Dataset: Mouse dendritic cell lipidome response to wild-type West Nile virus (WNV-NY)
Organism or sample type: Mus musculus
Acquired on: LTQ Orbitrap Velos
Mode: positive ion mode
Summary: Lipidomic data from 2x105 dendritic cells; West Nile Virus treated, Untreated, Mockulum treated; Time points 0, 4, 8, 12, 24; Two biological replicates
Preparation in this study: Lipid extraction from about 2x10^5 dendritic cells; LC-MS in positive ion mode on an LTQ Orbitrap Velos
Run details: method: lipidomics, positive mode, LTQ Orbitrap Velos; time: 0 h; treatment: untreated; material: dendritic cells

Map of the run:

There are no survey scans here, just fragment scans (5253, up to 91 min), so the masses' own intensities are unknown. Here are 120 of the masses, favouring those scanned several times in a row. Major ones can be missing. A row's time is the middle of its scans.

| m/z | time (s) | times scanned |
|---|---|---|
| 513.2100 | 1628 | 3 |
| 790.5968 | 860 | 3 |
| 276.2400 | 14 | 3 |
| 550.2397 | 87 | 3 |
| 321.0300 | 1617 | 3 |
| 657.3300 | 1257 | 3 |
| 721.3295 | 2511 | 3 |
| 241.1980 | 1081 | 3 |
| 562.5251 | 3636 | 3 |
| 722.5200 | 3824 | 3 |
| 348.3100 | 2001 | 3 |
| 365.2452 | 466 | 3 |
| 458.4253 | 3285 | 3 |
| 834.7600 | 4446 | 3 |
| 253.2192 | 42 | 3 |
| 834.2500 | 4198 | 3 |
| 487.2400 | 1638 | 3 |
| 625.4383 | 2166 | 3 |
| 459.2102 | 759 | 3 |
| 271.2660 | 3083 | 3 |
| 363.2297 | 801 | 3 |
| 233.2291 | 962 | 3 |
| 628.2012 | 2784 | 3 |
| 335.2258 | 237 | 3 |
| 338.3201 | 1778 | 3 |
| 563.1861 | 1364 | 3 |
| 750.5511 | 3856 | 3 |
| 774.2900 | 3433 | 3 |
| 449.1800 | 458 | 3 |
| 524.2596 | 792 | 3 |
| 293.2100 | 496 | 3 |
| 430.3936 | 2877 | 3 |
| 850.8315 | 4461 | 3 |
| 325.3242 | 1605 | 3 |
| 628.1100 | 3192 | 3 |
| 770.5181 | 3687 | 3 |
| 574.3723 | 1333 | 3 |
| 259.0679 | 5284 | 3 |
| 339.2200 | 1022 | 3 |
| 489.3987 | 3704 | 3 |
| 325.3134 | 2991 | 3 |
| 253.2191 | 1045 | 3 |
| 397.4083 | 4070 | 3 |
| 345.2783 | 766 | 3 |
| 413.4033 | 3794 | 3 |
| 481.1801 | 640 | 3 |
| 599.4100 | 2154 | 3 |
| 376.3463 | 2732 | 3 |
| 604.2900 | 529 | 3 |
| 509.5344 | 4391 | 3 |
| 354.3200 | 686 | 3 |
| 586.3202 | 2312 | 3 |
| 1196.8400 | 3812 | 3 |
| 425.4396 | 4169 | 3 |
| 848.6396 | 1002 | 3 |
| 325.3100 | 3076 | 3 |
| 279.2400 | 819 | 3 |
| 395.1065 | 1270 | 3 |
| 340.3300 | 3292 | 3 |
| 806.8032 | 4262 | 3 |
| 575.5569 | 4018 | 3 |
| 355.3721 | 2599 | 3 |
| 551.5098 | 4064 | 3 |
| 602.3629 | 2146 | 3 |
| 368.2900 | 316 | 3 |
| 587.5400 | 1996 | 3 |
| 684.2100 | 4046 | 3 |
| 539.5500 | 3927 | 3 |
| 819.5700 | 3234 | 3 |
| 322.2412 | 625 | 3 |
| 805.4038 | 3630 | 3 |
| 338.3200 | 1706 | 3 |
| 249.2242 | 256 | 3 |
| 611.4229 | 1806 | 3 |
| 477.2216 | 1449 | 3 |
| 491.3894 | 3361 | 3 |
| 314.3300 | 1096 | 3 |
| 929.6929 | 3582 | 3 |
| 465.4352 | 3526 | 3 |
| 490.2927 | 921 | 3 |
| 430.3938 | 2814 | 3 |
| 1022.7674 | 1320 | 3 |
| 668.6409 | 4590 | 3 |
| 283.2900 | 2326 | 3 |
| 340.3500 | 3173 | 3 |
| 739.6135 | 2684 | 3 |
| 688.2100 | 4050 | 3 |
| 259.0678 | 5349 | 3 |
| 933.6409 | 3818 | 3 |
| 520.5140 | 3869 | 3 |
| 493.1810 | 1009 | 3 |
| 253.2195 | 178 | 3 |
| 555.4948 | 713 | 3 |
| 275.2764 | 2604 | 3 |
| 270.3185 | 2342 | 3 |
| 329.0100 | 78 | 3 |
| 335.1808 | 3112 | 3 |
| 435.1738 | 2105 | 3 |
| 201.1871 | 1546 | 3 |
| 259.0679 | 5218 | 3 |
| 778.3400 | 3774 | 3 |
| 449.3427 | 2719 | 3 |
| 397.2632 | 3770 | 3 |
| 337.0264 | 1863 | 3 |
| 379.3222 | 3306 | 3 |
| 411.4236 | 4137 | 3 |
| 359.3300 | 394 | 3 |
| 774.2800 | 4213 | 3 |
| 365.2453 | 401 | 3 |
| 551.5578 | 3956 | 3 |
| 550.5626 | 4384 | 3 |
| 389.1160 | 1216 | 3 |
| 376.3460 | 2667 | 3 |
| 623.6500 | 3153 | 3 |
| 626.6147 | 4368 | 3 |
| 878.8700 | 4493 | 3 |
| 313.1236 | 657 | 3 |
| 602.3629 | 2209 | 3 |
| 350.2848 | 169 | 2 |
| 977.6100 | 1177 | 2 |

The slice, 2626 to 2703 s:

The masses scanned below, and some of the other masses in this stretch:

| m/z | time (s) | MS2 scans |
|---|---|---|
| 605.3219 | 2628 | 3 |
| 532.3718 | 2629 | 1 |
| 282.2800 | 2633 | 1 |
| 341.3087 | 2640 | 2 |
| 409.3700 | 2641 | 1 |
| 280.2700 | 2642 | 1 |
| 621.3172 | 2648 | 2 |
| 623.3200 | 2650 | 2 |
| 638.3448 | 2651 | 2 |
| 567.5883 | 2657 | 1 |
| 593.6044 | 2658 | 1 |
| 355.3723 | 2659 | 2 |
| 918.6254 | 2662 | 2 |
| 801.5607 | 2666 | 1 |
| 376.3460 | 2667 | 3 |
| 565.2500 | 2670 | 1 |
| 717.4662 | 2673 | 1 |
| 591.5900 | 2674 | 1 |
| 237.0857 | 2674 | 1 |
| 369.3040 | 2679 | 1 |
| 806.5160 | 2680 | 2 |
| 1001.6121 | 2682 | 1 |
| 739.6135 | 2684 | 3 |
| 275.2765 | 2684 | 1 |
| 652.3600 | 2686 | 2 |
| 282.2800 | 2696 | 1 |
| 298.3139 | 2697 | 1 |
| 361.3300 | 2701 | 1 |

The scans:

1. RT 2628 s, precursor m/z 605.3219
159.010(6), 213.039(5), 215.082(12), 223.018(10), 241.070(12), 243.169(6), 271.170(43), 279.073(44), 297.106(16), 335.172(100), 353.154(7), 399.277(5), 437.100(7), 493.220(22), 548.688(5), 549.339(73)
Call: The ion is C33H51O6P2+. A better scan would help confirm this.

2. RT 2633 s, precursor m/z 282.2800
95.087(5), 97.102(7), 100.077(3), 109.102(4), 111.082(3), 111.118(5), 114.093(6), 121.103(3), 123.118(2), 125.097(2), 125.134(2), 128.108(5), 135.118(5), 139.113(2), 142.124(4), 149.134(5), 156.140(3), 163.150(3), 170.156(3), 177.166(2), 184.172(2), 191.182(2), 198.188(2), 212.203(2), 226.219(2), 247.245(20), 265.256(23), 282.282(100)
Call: A weak lead: FA 18:1 amide, C18H35NO, [M+H]+.
Peaks: 95.087: C7H11+; 97.102: C7H13+; 100.077: C5H10NO+; 109.102: C8H13+; 111.082: C7H11O+; 111.118: C8H15+; 114.093: C6H12NO+; 121.103: C9H13+; 123.118: C9H15+; 125.097: C8H13O+; 125.134: C9H17+; 128.108: C7H14NO+; 135.118: C10H15+; 139.113: C9H15O+; 142.124: C8H16NO+; 149.134: C11H17+; 156.140: C9H18NO+; 170.156: C10H20NO+; 184.172: C11H22NO+ loss of C7H14; 198.188: C12H24NO+ loss of C6H12; 212.203: C13H26NO+ loss of C5H10; 226.219: C14H28NO+ loss of C4H8; 247.245: C18H31+ loss of H2O + NH3; 265.256: C18H33O+ loss of NH3; 282.282: precursor

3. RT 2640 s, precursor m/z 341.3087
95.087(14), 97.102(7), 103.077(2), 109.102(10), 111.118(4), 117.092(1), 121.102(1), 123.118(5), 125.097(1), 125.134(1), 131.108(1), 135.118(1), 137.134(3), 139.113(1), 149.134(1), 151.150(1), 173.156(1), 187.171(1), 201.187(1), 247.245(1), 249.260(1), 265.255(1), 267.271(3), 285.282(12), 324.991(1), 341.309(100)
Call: Probably MG 18:0, C21H42O4, as [M+H-H2O]+.
Peaks: 95.087: C7H11+; 97.102: C7H13+; 103.077: C5H11O2+; 109.102: C8H13+; 111.118: C8H15+; 117.092: C6H13O2+; 121.102: C9H13+; 123.118: C9H15+; 125.097: C8H13O+; 125.134: C9H17+; 131.108: C7H15O2+; 135.118: C10H15+; 137.134: C10H17+; 139.113: C9H15O+; 149.134: C11H17+; 151.150: C11H19+; 173.156: C10H21O2+; 187.171: C11H23O2+; 201.187: C12H25O2+; 247.245: C18H31+; 249.260: C18H33+ loss of C3H8O3; 265.255: C18H33O+ loss of C3H8O2; 267.271: C18H35O+ loss of C3H6O2; 285.282: C18H37O2+ loss of C3H4O; 341.309: precursor

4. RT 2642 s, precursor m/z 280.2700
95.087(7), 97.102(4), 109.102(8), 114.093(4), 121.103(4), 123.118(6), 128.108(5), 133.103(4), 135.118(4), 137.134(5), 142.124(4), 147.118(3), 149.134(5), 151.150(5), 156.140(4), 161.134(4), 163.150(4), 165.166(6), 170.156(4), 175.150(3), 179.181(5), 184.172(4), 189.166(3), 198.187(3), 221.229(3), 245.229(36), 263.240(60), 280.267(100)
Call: No formula scored well. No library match.

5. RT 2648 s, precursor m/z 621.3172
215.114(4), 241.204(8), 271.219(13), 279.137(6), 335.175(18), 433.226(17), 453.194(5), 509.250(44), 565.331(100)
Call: Ion C33H51O7P2+, likely [M+H]+ of C33H50O7P2; structure open. Class: Benzene and substituted derivatives. A better scan would help confirm this.
Structure candidates for C33H50O7P2 [M+H]+, most likely first: CC(C)(C)c1ccc(OP2OCC3(CO2)COP(=O)(Oc2ccc(C(C)(C)C)cc2C(C)(C)C)OC3)c(C(C)(C)C)c1 (0.29); CC(C)(C)c1ccc(OP2(=O)OCC3(CO2)COP(=O)(c2ccc(C(C)(C)C)cc2C(C)(C)C)OC3)c(C(C)(C)C)c1 (in silico) (0.03); not listed (0.68)

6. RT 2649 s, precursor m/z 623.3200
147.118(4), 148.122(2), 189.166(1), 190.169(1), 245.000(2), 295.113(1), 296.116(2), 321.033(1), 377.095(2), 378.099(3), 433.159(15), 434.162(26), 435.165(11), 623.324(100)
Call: Ion formula probably C33H51O7P2+. The selected precursor is its M+2 isotope peak.

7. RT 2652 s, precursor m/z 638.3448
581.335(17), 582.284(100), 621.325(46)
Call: Ion formula probably C33H54NO7P2+. This ion alone may not settle the call.
Peaks: 582.284: C29H46NO7P2+ loss of C4H8

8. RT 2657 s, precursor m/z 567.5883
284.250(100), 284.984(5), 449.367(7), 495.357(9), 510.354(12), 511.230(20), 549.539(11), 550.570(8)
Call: Ion formula probably C36H75N2O2+. A better scan would help confirm this.

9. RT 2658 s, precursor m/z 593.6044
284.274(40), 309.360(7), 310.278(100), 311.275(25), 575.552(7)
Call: Tentatively CCCCCCCCCCCCCCCCCC(=O)NCCNC(=O)CCCCCCCCCCCCCCCCC or a related isomer (C38H76N2O2, [M+H]+). Class: Fatty Acyls. A better scan would help confirm this.
Peaks: 310.278: C19H36NO2+

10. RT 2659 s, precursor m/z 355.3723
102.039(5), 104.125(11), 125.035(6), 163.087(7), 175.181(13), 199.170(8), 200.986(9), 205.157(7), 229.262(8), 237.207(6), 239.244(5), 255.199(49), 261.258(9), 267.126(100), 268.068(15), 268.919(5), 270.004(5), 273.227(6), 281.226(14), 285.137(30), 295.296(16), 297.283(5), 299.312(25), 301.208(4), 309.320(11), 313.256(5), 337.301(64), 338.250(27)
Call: Reads as siloxane background ion. A better scan would help confirm this.

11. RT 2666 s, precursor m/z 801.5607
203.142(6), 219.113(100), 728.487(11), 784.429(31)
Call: Ion formula probably C48H73N4O6+. This ion alone may not settle the call.
Peaks: 203.142: C9H19N2O3+

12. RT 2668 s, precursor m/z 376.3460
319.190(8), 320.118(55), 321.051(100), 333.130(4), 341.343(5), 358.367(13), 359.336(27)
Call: Ion formula probably C21H46NO4+. A better scan would help confirm this. Some main peaks are unassigned, so the spectrum may be mixed.

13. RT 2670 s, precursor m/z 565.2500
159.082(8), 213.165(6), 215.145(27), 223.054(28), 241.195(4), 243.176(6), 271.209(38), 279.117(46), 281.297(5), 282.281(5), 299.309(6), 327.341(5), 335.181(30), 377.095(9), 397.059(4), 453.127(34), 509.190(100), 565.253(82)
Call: Ion formula probably C29H43O7P2+.
Peaks: 159.082: C11H11O+; 213.165: C16H21+; 215.145: C15H19O+; 223.054: C11H12O3P+; 243.176: C17H23O+; 271.209: C19H27O+; 377.095: C15H23O7P2+; 453.127: C21H27O7P2+; 509.190: C25H35O7P2+ loss of C4H8; 565.253: precursor

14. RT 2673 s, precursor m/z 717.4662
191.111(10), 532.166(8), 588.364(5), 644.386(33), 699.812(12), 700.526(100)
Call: Ion formula probably C42H61N4O6+. This ion alone may not settle the call. Some main peaks are unassigned, so the spectrum may be mixed.

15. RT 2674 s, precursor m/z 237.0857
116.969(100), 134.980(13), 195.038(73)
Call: Likely calcium adduct ion: CaC8H21O3S+.

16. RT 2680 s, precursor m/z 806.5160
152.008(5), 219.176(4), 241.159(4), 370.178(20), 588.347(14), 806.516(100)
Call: Tentatively CC(C)Cc1cc(Cn2c(=O)n(Cc3cc(CC(C)C)c(O)c(C(C)(C)C)c3)c(=O)n(Cc3cc(CC(C)C)c(O)c(C(C)(C)C)c3)c2=O)cc(C(C)(C)C)c1O or a related isomer (C48H69N3O6, [M+Na]+). Class: Benzene and substituted derivatives.
Peaks: 152.008: C3H3N3NaO3+; 219.176: C15H23O+; 806.516: precursor

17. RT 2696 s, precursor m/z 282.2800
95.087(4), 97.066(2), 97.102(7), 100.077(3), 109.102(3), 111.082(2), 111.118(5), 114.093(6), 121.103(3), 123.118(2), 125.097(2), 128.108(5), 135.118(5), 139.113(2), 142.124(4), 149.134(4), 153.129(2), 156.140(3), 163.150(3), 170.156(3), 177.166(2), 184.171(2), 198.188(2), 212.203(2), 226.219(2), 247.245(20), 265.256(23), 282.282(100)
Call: A weak lead: FA 18:1 amide, C18H35NO, [M+H]+.
Peaks: 95.087: C7H11+; 97.066: C6H9O+; 97.102: C7H13+; 100.077: C5H10NO+; 109.102: C8H13+; 111.082: C7H11O+; 111.118: C8H15+; 114.093: C6H12NO+; 121.103: C9H13+; 123.118: C9H15+; 125.097: C8H13O+; 128.108: C7H14NO+; 135.118: C10H15+; 139.113: C9H15O+; 142.124: C8H16NO+; 149.134: C11H17+; 153.129: C10H17O+; 156.140: C9H18NO+; 170.156: C10H20NO+; 184.171: C11H22NO+ loss of C7H14; 198.188: C12H24NO+ loss of C6H12; 212.203: C13H26NO+ loss of C5H10; 226.219: C14H28NO+ loss of C4H8; 247.245: C18H31+ loss of H2O + NH3; 265.256: C18H33O+ loss of NH3; 282.282: precursor

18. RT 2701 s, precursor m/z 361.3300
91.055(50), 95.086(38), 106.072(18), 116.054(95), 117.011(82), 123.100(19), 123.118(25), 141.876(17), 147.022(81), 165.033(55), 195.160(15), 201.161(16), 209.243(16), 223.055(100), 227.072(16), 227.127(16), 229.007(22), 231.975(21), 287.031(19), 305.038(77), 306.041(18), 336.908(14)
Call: Fragments with one fitting formula: 95.086 C7H11+, 91.055 C7H7+. Often a marker: 91.055 (benzyl or tropylium); isomers are possible. No formula scored well. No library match.

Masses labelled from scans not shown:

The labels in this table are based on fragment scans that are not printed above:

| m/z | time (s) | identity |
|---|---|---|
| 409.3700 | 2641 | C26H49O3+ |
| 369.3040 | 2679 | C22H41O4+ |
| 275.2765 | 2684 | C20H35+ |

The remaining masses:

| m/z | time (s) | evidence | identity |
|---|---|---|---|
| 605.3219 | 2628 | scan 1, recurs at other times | probably C33H51O6P2+ (perhaps background, or a peak's tail) |
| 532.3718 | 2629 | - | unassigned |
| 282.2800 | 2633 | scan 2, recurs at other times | tentatively FA 18:1 amide, C18H35NO [M+H]+, usually a lab contaminant (perhaps background, or a peak's tail) |
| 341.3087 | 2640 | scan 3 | likely MG 18:0, C21H42O4 [M+H-H2O]+ |
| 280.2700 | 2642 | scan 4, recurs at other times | unassigned (perhaps background, or a peak's tail) |
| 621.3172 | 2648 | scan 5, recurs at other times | probably C33H50O7P2 [M+H]+ (perhaps background, or a peak's tail) |
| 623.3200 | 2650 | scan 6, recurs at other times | perhaps an isotope peak of C33H51O7P2+ (perhaps background, or a peak's tail) |
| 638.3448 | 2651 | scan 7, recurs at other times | tentatively C33H54NO7P2+ (perhaps background, or a peak's tail) |
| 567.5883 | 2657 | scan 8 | tentatively C36H75N2O2+ |
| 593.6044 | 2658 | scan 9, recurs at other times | tentatively CCCCCCCCCCCCCCCCCC(=O)NCCNC(=O)CCCCCCCCCCCCCCCCC or an isomer, C38H76N2O2 [M+H]+, usually a lab contaminant (perhaps background, or a peak's tail) |
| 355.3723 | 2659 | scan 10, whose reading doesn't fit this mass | unassigned |
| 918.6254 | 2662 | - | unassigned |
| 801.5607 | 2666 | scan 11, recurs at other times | tentatively C48H73N4O6+ (perhaps background, or a peak's tail) |
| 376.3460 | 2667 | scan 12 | tentatively C21H46NO4+ (the spectrum may be mixed) |
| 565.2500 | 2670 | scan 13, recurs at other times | tentatively C29H43O7P2+ (perhaps background, or a peak's tail) |
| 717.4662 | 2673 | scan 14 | tentatively C42H61N4O6+ (the spectrum may be mixed) |
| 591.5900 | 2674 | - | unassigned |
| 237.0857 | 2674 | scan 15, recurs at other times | probably a calcium adduct ion (perhaps background, or a peak's tail) |
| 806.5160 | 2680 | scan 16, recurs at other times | tentatively CC(C)Cc1cc(Cn2c(=O)n(Cc3cc(CC(C)C)c(O)c(C(C)(C)C)c3)c(=O)n(Cc3cc(CC(C)C)c(O)c(C(C)(C)C)c3)c2=O)cc(C(C)(C)C)c1O or an isomer, C48H69N3O6 [M+Na]+, usually a lab contaminant (perhaps background, or a peak's tail) |
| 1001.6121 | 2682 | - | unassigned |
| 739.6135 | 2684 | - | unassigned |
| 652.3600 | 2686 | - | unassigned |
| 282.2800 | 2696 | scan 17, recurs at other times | tentatively FA 18:1 amide, C18H35NO [M+H]+, usually a lab contaminant (perhaps background, or a peak's tail) |
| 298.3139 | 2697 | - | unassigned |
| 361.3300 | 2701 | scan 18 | unassigned |